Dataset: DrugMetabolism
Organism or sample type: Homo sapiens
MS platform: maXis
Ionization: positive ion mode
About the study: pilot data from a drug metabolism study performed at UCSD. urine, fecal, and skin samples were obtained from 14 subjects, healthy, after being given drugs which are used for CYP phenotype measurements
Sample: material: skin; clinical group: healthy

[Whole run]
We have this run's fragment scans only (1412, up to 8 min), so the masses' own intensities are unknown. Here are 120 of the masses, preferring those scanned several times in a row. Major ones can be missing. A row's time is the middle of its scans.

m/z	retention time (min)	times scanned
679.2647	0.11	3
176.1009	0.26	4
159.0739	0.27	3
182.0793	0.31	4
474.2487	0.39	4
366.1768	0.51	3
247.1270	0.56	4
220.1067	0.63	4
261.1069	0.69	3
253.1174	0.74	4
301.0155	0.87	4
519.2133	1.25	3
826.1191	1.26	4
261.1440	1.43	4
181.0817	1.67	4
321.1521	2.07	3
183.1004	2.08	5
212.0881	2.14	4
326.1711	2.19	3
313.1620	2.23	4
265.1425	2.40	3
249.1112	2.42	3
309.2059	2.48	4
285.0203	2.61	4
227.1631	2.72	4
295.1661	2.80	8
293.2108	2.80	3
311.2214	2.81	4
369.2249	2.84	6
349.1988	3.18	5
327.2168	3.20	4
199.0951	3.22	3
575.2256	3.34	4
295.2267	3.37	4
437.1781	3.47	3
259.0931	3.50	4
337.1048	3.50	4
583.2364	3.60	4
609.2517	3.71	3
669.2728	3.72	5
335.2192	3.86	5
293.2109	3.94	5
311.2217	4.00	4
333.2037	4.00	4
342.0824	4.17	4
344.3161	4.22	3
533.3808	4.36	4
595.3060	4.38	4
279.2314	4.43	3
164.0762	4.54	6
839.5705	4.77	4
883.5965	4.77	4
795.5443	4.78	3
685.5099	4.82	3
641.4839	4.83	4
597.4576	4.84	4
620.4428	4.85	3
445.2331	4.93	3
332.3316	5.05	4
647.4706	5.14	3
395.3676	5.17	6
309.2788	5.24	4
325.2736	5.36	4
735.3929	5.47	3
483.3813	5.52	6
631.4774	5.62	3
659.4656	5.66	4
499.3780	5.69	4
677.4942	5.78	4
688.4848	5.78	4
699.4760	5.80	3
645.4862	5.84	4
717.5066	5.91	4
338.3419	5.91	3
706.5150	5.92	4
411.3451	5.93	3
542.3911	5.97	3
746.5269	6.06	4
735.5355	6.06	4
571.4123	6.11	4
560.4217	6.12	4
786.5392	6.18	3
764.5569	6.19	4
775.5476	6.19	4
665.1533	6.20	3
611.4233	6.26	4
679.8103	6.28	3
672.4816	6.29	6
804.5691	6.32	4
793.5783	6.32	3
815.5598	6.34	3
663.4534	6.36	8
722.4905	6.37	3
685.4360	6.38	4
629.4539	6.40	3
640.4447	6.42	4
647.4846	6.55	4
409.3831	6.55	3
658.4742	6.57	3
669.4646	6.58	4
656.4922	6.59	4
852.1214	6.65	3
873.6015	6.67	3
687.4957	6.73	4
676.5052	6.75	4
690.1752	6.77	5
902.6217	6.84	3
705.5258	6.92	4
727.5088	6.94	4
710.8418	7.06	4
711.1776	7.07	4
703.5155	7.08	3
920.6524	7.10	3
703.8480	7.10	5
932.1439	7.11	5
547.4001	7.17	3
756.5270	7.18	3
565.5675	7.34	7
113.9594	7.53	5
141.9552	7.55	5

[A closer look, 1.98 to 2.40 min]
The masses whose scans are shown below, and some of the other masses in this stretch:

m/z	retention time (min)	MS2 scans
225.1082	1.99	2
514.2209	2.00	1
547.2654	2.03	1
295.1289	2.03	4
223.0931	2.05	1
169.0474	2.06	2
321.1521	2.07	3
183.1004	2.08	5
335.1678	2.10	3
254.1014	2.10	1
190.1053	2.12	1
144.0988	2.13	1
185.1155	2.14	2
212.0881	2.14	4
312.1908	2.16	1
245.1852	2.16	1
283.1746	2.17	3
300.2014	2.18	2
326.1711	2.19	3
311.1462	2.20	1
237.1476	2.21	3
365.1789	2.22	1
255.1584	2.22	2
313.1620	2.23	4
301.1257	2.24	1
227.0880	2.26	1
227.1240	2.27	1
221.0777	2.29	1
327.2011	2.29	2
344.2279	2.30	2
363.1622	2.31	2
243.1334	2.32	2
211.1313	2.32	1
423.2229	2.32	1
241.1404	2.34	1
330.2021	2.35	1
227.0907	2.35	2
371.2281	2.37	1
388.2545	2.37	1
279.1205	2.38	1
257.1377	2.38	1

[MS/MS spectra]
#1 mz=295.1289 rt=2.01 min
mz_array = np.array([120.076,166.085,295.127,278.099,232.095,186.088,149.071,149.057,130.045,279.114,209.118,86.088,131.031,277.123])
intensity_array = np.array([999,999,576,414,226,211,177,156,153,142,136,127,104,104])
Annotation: Losses from the precursor: C5H7NO3 to 166.085, C6H10O4 to 149.071. Tentatively Glutamylphenylalanine, NC(CCC(=O)NC(Cc1ccccc1)C(=O)O)C(=O)O (C14H18N2O5, [M+H]+). Confidence 0.58. Class: Carboxylic acids and derivatives.
Structure candidates for C14H18N2O5 [M+H]+, most likely first: Glutamylphenylalanine, NC(CCC(=O)NC(Cc1ccccc1)C(=O)O)C(=O)O 58%; something else 42%

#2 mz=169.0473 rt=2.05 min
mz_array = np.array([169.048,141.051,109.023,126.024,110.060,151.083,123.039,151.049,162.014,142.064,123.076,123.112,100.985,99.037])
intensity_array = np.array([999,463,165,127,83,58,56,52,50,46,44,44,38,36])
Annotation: Losses from the precursor: CO to 141.051. Best ion formula, uncertain: C6H10NaO4+. This scan alone may not settle the call.

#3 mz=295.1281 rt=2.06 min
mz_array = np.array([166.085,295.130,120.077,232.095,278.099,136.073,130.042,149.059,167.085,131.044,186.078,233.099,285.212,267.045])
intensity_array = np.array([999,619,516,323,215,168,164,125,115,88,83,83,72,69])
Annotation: Glutamylphenylalanine, NC(CCC(=O)NC(Cc1ccccc1)C(=O)O)C(=O)O; C14H18N2O5, [M+H]+. No standard was run. Confidence 1.00. Class: Carboxylic acids and derivatives.
Structure candidates for C14H18N2O5 [M+H]+, most likely first: Glutamylphenylalanine, NC(CCC(=O)NC(Cc1ccccc1)C(=O)O)C(=O)O 100%; something else 0%

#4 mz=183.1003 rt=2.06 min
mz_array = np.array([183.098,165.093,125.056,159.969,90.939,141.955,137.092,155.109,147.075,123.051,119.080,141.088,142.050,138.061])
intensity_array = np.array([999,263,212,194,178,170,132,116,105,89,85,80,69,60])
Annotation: Losses from the precursor: C2H2O to 141.088. Formula: undetermined. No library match.

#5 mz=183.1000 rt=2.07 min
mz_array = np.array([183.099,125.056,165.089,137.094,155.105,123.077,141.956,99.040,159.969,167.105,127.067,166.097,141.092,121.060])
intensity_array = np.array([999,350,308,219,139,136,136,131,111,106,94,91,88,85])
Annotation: Losses from the precursor: H2O to 165.089, CO to 155.105, CH2O2 to 137.094, C2H4O2 to 123.077. Small ions: 141.092 C8H13O2+. Formula: undetermined. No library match.

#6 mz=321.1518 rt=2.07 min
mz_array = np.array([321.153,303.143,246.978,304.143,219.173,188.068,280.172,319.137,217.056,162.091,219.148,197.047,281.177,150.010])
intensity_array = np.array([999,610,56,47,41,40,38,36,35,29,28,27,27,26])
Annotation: Formula: undetermined. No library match.

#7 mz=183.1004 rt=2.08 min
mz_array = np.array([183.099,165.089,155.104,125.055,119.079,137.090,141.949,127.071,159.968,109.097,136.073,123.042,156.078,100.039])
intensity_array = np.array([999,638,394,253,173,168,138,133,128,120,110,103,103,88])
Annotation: Losses from the precursor: H2O to 165.089, CO to 155.104. Best ion formula, uncertain: C10H15O3+.

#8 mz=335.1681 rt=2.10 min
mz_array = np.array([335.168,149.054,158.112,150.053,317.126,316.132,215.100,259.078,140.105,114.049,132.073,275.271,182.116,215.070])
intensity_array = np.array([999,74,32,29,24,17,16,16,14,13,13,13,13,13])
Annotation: Ion formula C13H28NaO8+; adduct and structure open. This ion alone may not settle the call.

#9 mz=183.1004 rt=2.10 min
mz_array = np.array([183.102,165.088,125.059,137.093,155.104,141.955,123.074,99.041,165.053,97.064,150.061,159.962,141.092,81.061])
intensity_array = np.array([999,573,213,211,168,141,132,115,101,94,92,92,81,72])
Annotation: Losses from the precursor: CO to 155.104, CH2O2 to 137.093. Best ion formula, uncertain: C10H15O3+.

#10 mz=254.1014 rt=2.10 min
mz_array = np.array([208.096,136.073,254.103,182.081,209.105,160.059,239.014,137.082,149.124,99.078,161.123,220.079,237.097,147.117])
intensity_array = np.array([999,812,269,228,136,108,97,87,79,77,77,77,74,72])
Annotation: Losses from the precursor: CH2O2 to 208.096. [M+H]+ of C12H15NO5; a weak lead is N-Lactoyl-tyrosine (N-Lac-Tyr), CC(O)C(=O)NC(Cc1ccc(O)cc1)C(=O)O or something close to it. Confidence 0.58. Class: Carboxylic acids and derivatives.
Structure candidates for C12H15NO5 [M+H]+, most likely first: N-Lactoyl-tyrosine (N-Lac-Tyr), CC(O)C(=O)NC(Cc1ccc(O)cc1)C(=O)O 43%; COCC(=O)NC(Cc1ccc(O)cc1)C(=O)O 5%; CC(O)C(=O)NC(Cc1cccc(O)c1)C(=O)O (in silico) 4%; something else 48%

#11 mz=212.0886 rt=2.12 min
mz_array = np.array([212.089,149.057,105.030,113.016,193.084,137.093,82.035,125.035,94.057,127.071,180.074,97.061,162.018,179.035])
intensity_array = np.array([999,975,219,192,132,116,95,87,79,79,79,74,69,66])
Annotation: C8H15NNaO4+; most likely C8H15NO4 as [M+Na]+. No structure assigned. Confidence 0.87. Class: Carboxylic acids and derivatives. This ion alone may not settle the call.

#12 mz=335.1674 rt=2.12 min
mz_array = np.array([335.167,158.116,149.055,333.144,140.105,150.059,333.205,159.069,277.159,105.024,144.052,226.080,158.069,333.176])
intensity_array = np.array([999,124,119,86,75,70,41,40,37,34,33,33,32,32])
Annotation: Ion formula C13H28NaO8+; adduct and structure open. This ion alone may not settle the call.

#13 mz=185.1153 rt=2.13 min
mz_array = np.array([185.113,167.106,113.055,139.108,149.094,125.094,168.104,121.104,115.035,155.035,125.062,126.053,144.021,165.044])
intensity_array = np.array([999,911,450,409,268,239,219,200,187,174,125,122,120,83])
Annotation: Losses from the precursor: 2 H2O to 149.094, CH2O2 to 139.108, C2H4O2 to 125.094. Formula: undetermined. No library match.

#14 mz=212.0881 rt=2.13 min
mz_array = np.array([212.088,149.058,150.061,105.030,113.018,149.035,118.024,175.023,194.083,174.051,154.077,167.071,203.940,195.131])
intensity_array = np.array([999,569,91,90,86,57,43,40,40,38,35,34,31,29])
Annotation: Best ion formula, uncertain: C8H15NNaO4+. This ion alone may not settle the call. Confidence 0.73.

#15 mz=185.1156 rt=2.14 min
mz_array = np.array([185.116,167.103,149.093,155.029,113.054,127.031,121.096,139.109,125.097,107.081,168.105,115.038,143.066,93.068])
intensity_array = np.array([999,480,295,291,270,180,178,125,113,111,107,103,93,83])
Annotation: Losses from the precursor: 2 H2O to 149.093, CH2O2 to 139.109. Formula: undetermined. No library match.

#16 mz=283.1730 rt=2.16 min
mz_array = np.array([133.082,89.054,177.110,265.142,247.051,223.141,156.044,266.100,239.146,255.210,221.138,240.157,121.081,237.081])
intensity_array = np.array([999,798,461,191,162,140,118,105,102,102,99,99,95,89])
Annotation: Ion formula C12H27O7+; adduct and structure open. This scan alone may not settle the call.

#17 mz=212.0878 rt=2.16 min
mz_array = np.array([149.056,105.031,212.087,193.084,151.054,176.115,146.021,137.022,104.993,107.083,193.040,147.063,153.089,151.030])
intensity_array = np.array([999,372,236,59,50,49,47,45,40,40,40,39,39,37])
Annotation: C8H15NNaO4+; most likely C8H15NO4 as [M+Na]+. No structure assigned. This ion alone may not settle the call. Confidence 0.78.

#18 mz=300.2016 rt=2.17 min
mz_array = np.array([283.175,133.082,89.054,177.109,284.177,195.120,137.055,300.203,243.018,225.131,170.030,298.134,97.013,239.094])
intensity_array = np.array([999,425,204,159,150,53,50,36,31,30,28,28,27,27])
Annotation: Ion formula C12H30NO7+; adduct and structure open. This ion alone may not settle the call. Confidence 0.91.

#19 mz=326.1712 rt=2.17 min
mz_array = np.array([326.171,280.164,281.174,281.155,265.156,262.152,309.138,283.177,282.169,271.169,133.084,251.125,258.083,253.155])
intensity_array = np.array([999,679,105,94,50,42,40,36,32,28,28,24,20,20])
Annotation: Losses from the precursor: CH2O2 to 280.164. C15H24N3O5+; most likely C15H23N3O5 as [M+H]+. No structure assigned. Confidence 0.76. Class: Carboxylic acids and derivatives. This scan alone may not settle the call.
Structure candidates for C15H23N3O5 [M+H]+, most likely first: O=C(O)CCCCCCCC(=O)NC(Cc1cnc[nH]1)C(=O)O (in silico) 14%; something else 86%

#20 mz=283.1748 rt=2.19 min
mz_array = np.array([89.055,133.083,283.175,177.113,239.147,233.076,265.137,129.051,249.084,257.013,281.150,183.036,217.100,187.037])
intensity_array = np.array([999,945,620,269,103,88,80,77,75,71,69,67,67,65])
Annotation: Ion formula C12H27O7+; adduct and structure open. Some main peaks are unassigned, so the spectrum may be mixed.

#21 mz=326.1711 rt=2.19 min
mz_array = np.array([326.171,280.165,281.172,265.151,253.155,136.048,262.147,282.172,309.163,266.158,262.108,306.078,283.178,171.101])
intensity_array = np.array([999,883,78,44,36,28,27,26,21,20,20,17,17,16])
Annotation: Losses from the precursor: CH2O2 to 280.165. C15H24N3O5+; most likely C15H23N3O5 as [M+H]+. No structure assigned. Confidence 0.77. Class: Carboxylic acids and derivatives.
Structure candidates for C15H23N3O5 [M+H]+, most likely first: O=C(O)CCCCCCCC(=O)NC(Cc1cnc[nH]1)C(=O)O (in silico) 20%; something else 80%

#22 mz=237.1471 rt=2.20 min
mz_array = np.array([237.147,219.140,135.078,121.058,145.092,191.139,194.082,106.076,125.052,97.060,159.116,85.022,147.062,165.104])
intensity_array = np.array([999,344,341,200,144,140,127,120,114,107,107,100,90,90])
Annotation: Losses from the precursor: CH2O2 to 191.139. Best ion formula, uncertain: C14H21O3+. This scan alone may not settle the call.

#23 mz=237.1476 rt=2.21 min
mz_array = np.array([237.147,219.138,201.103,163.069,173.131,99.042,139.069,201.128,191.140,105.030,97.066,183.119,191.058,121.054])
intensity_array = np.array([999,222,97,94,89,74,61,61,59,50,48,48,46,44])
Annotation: Losses from the precursor: CH2O2 to 191.140, CH2O2 + H2O to 173.131. Best ion formula, uncertain: C14H21O3+.

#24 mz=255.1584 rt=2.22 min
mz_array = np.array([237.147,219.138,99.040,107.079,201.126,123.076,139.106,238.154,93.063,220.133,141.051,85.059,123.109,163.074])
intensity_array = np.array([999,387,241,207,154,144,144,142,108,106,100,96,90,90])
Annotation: Losses from the precursor: H2O to 237.147, 2 H2O to 219.138, 3 H2O to 201.126. Best ion formula, uncertain: C14H23O4+. Confidence 0.59.

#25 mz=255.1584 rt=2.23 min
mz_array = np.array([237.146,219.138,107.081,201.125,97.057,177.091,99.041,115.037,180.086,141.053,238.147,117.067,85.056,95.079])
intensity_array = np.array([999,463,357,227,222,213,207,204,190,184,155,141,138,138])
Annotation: Ion formula C14H23O4+; adduct and structure open. Confidence 0.91.

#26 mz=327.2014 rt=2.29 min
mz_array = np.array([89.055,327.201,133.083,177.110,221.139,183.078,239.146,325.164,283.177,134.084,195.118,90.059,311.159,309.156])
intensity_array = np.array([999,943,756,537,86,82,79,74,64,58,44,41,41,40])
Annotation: Ion formula C14H31O8+; adduct and structure open. This scan alone may not settle the call.

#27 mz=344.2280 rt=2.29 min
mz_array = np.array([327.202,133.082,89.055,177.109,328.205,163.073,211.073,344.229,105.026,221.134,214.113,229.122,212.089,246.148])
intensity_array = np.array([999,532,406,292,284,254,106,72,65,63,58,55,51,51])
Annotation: Losses from the precursor: NH3 to 327.202. Best ion formula, uncertain: C14H34NO8+. This ion alone may not settle the call. Some main peaks are unassigned, so the spectrum may be mixed.

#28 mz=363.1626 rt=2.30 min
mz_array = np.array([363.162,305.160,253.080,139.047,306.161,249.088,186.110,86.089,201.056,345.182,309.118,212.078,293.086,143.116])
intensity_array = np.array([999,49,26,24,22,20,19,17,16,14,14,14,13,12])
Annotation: Best ion formula, uncertain: C16H27O9+. This scan alone may not settle the call.

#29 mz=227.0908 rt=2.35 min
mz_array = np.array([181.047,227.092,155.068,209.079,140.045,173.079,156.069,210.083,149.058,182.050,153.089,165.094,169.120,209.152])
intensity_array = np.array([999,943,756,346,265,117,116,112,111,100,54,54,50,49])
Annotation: Losses from the precursor: H2O to 209.079. C11H15O5+; most likely C11H14O5 as [M+H]+. No structure assigned. Confidence 0.97. Class: Organooxygen compounds.
Structure candidates for C11H14O5 [M+H]+, most likely first: COc1cc(C(=O)CCO)cc(OC)c1O 33%; 3-hydroxy-1-(2-hydroxy-4,5-dimethoxyphenyl)propan-1-one, COc1cc(O)c(C(=O)CCO)cc1OC 15%; 3-hydroxy-1-(3-hydroxy-4,5-dimethoxyphenyl)propan-1-one, COc1cc(C(=O)CCO)cc(O)c1OC 6%; 3-hydroxy-1-(2-hydroxy-4,6-dimethoxyphenyl)propan-1-one, COc1cc(O)c(C(=O)CCO)c(OC)c1 3%; something else 43%

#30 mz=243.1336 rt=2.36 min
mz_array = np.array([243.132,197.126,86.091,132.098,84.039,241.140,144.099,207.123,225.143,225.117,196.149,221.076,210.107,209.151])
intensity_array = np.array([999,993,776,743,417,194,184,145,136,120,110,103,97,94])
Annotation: Losses from the precursor: CH2O2 to 197.126. Best ion formula, uncertain: C11H19N2O4+. Some main peaks are unassigned, so the spectrum may be mixed.

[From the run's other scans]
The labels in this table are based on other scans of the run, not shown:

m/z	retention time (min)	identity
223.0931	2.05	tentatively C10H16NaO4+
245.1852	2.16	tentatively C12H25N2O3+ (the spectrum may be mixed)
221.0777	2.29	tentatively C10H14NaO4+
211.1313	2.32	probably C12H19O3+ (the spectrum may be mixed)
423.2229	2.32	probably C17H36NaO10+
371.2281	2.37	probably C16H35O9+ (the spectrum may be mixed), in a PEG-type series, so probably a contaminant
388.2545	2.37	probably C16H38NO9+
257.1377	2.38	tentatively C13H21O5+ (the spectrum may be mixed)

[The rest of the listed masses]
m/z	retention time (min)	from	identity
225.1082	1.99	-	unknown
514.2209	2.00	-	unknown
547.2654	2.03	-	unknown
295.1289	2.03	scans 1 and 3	Glutamylphenylalanine, C14H18N2O5 [M+H]+
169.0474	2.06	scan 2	tentatively C6H10NaO4+
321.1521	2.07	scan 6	unknown
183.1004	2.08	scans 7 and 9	tentatively C10H15O3+
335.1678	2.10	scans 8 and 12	probably C13H28NaO8+
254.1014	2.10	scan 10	tentatively N-Lactoyl-tyrosine (N-Lac-Tyr) or an isomer, C12H15NO5 [M+H]+
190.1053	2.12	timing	probably [M+H]+ of the molecule that gives 212.0881 (C8H15NO4)
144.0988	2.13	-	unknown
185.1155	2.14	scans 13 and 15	unknown
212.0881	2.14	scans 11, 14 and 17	probably C8H15NO4 [M+Na]+
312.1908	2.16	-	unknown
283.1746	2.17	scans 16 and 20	probably C12H27O7+, in a PEG-type series, so probably a contaminant
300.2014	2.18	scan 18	probably C12H30NO7+
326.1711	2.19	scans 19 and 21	probably C15H23N3O5 [M+H]+
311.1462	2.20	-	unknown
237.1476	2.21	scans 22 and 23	tentatively C14H21O3+
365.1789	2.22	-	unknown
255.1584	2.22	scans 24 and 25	tentatively C14H23O4+
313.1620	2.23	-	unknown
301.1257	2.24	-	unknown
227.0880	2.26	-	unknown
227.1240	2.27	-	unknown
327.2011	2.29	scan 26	probably C14H31O8+, in a PEG-type series, so probably a contaminant
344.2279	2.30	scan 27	tentatively C14H34NO8+ (the spectrum may be mixed)
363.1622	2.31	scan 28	tentatively C16H27O9+
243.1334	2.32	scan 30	tentatively C11H19N2O4+ (the spectrum may be mixed)
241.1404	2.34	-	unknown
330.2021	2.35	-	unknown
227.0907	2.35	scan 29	probably C11H14O5 [M+H]+
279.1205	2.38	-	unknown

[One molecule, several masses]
- At 2.14 min, 2 masses probably come from one molecule, C8H15NO4: 212.0881 [M+Na]+ and 190.1053 [M+H]+.